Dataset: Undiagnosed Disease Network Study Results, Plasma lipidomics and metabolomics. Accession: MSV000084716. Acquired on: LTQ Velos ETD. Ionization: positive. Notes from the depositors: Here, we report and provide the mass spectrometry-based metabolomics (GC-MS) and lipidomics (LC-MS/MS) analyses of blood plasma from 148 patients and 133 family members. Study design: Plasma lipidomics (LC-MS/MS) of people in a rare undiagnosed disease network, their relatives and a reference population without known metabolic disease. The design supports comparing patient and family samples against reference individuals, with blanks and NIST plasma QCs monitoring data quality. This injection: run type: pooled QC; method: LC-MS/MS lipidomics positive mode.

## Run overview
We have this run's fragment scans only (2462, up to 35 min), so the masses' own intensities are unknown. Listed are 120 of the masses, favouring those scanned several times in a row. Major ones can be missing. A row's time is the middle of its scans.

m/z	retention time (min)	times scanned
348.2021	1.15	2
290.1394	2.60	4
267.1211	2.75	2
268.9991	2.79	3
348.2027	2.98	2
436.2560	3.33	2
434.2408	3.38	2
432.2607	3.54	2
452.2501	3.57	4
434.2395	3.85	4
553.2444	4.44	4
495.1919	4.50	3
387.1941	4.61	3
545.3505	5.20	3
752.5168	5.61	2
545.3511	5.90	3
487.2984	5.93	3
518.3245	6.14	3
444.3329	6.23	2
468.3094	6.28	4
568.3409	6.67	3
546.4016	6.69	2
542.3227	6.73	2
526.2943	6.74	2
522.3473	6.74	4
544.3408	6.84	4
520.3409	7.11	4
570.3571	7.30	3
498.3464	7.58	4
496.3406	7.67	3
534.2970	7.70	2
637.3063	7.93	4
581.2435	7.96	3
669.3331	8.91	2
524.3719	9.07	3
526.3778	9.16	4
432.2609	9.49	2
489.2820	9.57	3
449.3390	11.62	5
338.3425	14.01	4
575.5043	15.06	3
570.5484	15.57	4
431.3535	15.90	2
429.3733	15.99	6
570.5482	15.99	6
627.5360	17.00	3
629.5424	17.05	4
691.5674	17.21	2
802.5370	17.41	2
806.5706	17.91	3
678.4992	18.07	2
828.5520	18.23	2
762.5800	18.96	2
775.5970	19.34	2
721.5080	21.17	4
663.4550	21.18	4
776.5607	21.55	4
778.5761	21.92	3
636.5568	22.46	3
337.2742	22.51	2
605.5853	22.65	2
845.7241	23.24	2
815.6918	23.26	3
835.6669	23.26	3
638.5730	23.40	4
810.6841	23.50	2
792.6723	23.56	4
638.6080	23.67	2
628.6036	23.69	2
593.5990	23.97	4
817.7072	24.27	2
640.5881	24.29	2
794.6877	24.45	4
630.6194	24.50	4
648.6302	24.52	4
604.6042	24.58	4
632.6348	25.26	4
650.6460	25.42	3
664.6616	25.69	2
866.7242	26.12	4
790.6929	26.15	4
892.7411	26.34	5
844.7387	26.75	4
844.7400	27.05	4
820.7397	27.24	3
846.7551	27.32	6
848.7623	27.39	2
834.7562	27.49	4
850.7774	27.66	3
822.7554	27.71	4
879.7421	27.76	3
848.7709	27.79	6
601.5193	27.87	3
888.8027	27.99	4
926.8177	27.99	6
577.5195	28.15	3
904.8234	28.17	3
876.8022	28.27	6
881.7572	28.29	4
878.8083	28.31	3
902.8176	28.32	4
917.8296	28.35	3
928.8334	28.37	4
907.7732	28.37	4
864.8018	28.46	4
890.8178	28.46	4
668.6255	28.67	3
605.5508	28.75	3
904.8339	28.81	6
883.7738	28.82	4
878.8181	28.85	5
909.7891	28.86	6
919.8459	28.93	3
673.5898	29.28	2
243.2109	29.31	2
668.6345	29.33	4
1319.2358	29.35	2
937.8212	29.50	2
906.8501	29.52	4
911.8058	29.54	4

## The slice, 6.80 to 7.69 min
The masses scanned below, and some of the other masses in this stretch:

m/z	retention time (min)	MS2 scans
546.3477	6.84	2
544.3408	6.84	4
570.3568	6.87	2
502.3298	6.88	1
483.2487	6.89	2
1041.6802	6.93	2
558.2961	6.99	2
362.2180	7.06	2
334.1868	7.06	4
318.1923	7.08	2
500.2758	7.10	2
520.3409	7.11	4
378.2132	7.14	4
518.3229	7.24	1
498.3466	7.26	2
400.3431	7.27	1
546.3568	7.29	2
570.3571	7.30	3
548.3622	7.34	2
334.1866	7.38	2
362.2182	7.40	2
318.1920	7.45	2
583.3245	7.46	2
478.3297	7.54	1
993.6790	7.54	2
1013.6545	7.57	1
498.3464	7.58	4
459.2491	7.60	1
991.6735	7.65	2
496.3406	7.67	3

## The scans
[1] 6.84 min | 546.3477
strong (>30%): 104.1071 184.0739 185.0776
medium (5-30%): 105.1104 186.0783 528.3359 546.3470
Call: Tentatively the lipid LPC 20:4 (C28H50NO7P, [M+H]+). What was isolated is the M+2 isotope of that ion.

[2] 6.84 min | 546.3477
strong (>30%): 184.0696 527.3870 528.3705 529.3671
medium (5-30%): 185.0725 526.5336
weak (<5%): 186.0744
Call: Ion formula probably C28H51NO7P+. What was isolated is the M+2 isotope of that ion.

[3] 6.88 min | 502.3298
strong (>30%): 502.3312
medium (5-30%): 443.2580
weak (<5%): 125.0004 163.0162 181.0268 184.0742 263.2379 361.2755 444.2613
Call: Ion formula probably C26H49NO6P+.
Fragment ions:
  125.0004: C2H6O4P+
  163.0162: C5H8O4P+
  181.0268: C5H10O5P+
  184.0742: C5H15NO4P+
  361.2755: C23H37O3+
  443.2580: C23H40O6P+ (C3H9N lost)
  502.3312: C26H49NO6P+ precursor

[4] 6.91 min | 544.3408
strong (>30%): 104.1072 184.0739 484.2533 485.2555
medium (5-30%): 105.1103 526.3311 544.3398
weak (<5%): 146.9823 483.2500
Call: Probably LPC 20:4, C28H50NO7P, as [M+H]+.
Fragment ions:
  104.1072: C5H14NO+
  184.0739: C5H15NO4P+
  526.3311: C28H49NO6P+ (H2O lost)
  544.3398: C28H51NO7P+ precursor

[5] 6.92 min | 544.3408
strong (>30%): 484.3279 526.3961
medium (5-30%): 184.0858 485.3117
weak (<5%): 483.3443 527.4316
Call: Composition C28H51NO7P+; not identified further. A better scan would help confirm this. Much of the strong signal is not assigned to this ion.

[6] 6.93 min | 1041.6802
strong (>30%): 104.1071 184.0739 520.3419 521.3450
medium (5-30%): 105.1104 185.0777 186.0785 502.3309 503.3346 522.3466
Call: Ion formula probably C52H101N2O14P2+. What was isolated is the M+2 isotope of that ion.

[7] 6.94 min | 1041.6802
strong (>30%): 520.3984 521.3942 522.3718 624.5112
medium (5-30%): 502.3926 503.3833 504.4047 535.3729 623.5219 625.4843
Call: Ion formula probably C52H101N2O14P2+. What was isolated is the M+2 isotope of that ion.

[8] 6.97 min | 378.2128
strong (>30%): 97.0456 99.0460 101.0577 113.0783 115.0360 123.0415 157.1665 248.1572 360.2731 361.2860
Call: Ion formula probably C17H32NO8+. A better scan would help confirm this. Much of the strong signal is not assigned to this ion.

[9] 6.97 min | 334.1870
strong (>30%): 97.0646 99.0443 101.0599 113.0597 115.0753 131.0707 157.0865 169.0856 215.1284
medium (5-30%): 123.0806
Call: Ion C15H28NO7+, likely [M+NH4]+ of C15H24O7; structure open. A better scan would help confirm this.
Fragment ions:
  97.0646: C6H9O+
  99.0443: C5H7O2+
  101.0599: C5H9O2+
  113.0597: C6H9O2+
  115.0753: C6H11O2+
  123.0806: C8H11O+
  131.0707: C6H11O3+
  157.0865: C8H13O3+
  169.0856: C9H13O3+
  215.1284: C11H19O4+

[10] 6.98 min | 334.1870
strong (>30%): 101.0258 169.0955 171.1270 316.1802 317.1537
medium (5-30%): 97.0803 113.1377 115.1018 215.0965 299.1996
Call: Composition C15H28NO7+; not identified further. A better scan would help confirm this.

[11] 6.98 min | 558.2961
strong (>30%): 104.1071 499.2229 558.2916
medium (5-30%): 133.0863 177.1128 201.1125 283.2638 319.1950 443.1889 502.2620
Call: Losses from the precursor: C3H9N to 499.2229. Small ions: 133.0863 C6H13O3+, 104.1071 C5H14NO+. Possible markers: 133.0863 (polyethylene glycol unit), 104.1071 (choline). No formula scored well. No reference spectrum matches.

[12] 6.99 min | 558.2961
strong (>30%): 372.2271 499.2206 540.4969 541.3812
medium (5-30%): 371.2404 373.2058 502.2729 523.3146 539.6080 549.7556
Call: Composition C26H50KNO7P+; not identified further. Another ion of the same compound would help confirm this.

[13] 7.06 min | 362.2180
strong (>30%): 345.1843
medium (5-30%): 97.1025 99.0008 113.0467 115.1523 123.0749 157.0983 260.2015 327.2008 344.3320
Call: Composition C17H32NO7+; not identified further. A better scan would help confirm this.

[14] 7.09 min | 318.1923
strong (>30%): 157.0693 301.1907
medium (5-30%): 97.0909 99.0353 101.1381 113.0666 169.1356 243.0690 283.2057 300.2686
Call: Composition C15H28NO6+; not identified further. A better scan would help confirm this.

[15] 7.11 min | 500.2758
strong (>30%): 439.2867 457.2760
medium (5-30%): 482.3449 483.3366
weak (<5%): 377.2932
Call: Composition C23H44NNaO7P+; not identified further. A better scan would help confirm this.

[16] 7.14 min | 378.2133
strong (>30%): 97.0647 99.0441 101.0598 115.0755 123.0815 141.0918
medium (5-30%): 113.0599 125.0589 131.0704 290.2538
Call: Ion formula probably C17H32NO8+. A better scan would help confirm this.
Fragment ions:
  97.0647: C6H9O+
  99.0441: C5H7O2+
  101.0598: C5H9O2+
  113.0599: C6H9O2+
  115.0755: C6H11O2+
  123.0815: C8H11O+
  131.0704: C6H11O3+
  141.0918: C8H13O2+

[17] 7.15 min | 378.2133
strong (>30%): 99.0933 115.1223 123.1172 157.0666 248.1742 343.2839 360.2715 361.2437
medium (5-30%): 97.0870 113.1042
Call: Ion formula probably C17H32NO8+. A better scan would help confirm this.

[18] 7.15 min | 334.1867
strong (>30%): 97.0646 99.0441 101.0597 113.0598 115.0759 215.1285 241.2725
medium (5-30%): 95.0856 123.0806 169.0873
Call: Ion C15H28NO7+, likely [M+NH4]+ of C15H24O7; structure open. A better scan would help confirm this.
Fragment ions:
  95.0856: C7H11+
  97.0646: C6H9O+
  99.0441: C5H7O2+
  101.0597: C5H9O2+
  113.0598: C6H9O2+
  115.0759: C6H11O2+
  123.0806: C8H11O+
  169.0873: C9H13O3+
  215.1285: C11H19O4+

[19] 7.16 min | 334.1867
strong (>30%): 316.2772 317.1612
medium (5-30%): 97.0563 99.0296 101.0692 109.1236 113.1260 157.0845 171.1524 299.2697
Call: Ion formula probably C15H28NO7+. A better scan would help confirm this.

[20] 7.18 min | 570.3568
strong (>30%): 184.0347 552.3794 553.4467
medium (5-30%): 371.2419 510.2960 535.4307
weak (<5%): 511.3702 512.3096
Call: Composition C30H53NO7P+; not identified further. A better scan would help confirm this. Much of the strong signal is not assigned to this ion.

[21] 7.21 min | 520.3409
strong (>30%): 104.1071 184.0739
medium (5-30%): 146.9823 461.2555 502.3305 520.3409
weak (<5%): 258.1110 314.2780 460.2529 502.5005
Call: Ion C26H51NO7P+, likely [M+H]+ of C26H50NO7P; structure open.
Fragment ions:
  104.1071: C5H14NO+
  184.0739: C5H15NO4P+
  502.3305: C26H49NO6P+ (H2O lost)
  520.3409: C26H51NO7P+ precursor

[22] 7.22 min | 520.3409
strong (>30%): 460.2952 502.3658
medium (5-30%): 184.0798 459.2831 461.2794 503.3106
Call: Composition C26H51NO7P+; not identified further. A better scan would help confirm this. Much of the strong signal is not assigned to this ion.

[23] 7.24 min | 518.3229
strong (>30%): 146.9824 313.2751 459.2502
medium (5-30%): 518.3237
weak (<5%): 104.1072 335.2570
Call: Tentatively the lipid LPC 16:0 (C24H50NO7P, [M+Na]+).
Fragment ions:
  146.9824: C2H5NaO4P+
  313.2751: C19H37O3+
  459.2502: C21H41NaO7P+ (C3H9N lost)
  518.3237: C24H50NNaO7P+ precursor

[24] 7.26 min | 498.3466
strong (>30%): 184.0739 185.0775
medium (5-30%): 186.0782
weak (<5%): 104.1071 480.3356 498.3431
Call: Ion formula probably C24H51NO7P+. What was isolated is the M+2 isotope of that ion.

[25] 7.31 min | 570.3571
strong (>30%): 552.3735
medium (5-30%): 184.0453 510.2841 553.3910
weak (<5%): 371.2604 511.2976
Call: Composition C30H53NO7P+; not identified further. A better scan would help confirm this. Much of the strong signal is not assigned to this ion.

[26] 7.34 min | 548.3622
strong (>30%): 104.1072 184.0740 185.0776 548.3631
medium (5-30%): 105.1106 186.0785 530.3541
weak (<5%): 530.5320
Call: Tentatively the lipid LPC 20:3 (C28H52NO7P, [M+H]+). What was isolated is the M+2 isotope of that ion.

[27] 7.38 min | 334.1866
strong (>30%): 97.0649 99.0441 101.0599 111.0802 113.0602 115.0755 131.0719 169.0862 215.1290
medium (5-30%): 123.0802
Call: Ion C15H28NO7+, likely [M+NH4]+ of C15H24O7; structure open. A better scan would help confirm this.
Fragment ions:
  97.0649: C6H9O+
  99.0441: C5H7O2+
  101.0599: C5H9O2+
  111.0802: C7H11O+
  113.0602: C6H9O2+
  115.0755: C6H11O2+
  123.0802: C8H11O+
  169.0862: C9H13O3+
  215.1290: C11H19O4+

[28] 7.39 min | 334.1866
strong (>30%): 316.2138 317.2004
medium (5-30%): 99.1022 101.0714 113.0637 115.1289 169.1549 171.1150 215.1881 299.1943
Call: Composition C15H28NO7+; not identified further. A better scan would help confirm this.

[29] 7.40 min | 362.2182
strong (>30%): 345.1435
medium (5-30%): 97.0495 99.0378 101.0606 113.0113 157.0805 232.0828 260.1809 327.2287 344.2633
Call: Composition C17H32NO7+; not identified further. A better scan would help confirm this.

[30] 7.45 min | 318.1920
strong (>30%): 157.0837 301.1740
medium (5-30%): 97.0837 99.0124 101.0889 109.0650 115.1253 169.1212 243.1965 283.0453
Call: Composition C15H28NO6+; not identified further. A better scan would help confirm this. Much of the strong signal is not assigned to this ion.

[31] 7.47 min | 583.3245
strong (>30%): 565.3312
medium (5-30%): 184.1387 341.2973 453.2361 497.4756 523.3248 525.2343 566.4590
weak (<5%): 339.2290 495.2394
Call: Ion formula probably C32H48NaO8+. A better scan would help confirm this. Much of the strong signal is not assigned to this ion.

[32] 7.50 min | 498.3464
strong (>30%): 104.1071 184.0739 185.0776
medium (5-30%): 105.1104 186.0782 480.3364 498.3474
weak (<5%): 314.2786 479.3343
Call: Ion formula probably C24H51NO7P+. What was isolated is the M+2 isotope of that ion.

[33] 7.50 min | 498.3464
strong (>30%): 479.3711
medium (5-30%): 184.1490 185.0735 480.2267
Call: Ion formula probably C24H51NO7P+. What was isolated is the M+2 isotope of that ion.

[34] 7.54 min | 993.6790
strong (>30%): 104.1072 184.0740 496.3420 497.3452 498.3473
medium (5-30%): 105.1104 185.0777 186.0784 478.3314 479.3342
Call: Ion formula probably C48H101N2O14P2+. What was isolated is the M+2 isotope of that ion.

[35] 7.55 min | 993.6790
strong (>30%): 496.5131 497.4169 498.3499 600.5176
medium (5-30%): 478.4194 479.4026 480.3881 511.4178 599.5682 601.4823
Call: Ion formula probably C48H101N2O14P2+. What was isolated is the M+2 isotope of that ion.

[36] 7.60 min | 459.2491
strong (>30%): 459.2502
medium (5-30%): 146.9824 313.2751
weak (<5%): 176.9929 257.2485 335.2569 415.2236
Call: Tentatively C=COP(=O)(O)OCC(O)COC(=O)CCCCCCCCCCCCCCC or a related isomer (C21H41O7P, [M+Na]+). Class: Glycerophospholipids.
Structure candidates for C21H41O7P [M+Na]+, most likely first:
  C=COP(=O)(O)OCC(O)COC(=O)CCCCCCCCCCCCCCC, p=0.25
  CCCCCCCCCCCCCCCC(=O)OCC(O)COP1(=O)OCCO1 (in silico), p=0.10
  something else, p=0.65
Fragment ions:
  146.9824: C2H5NaO4P+
  313.2751: C19H37O3+
  459.2502: C21H41NaO7P+ precursor

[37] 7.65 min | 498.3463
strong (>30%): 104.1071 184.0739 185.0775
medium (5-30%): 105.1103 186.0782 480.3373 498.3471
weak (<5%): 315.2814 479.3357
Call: Ion formula probably C24H51NO7P+. What was isolated is the M+2 isotope of that ion.

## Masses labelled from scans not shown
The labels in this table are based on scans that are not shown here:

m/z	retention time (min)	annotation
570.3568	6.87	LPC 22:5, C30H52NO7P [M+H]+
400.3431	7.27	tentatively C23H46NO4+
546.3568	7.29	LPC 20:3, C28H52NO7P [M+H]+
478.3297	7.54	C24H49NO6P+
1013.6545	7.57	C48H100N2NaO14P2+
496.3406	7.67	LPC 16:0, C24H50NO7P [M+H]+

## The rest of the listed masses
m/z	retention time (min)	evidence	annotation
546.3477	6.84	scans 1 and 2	perhaps an isotope peak of C28H51NO7P+
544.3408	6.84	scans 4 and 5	likely LPC 20:4, C28H50NO7P [M+H]+
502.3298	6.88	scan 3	tentatively C26H49NO6P+
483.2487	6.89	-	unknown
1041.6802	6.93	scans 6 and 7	perhaps an isotope peak of C52H101N2O14P2+
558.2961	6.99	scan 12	probably C26H50KNO7P+
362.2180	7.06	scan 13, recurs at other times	probably C17H32NO7+ (perhaps background, or a peak's tail)
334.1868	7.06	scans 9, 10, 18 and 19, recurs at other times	probably C15H24O7 [M+NH4]+ (perhaps background, or a peak's tail)
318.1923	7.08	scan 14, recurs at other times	probably C15H28NO6+ (perhaps background, or a peak's tail)
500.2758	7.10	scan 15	probably C23H44NNaO7P+
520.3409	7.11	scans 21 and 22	probably C26H50NO7P [M+H]+
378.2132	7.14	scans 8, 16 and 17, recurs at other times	tentatively C17H32NO8+ (the spectrum may be mixed) (perhaps background, or a peak's tail)
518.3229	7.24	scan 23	tentatively LPC 16:0, C24H50NO7P [M+Na]+
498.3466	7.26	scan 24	perhaps an isotope peak of C24H51NO7P+
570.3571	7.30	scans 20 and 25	probably C30H53NO7P+ (the spectrum may be mixed)
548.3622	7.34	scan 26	perhaps an isotope peak of C28H53NO7P+
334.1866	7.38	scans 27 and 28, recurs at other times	probably C15H24O7 [M+NH4]+ (perhaps background, or a peak's tail)
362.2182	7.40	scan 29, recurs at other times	probably C17H32NO7+ (perhaps background, or a peak's tail)
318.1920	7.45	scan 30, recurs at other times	probably C15H28NO6+ (the spectrum may be mixed) (perhaps background, or a peak's tail)
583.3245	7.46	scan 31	tentatively C32H48NaO8+ (the spectrum may be mixed)
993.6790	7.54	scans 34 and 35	perhaps an isotope peak of C48H101N2O14P2+
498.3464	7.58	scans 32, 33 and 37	perhaps an isotope peak of C24H51NO7P+
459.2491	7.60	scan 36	tentatively C=COP(=O)(O)OCC(O)COC(=O)CCCCCCCCCCCCCCC or an isomer, C21H41O7P [M+Na]+
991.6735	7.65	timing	probably [2M+H]+ of the molecule that gives 496.3406 (LPC 16:0)

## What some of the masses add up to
- At 7.67 min, 2 masses probably come from one molecule, LPC 16:0 (C24H50NO7P): 496.3406 [M+H]+ and 991.6735 [2M+H]+.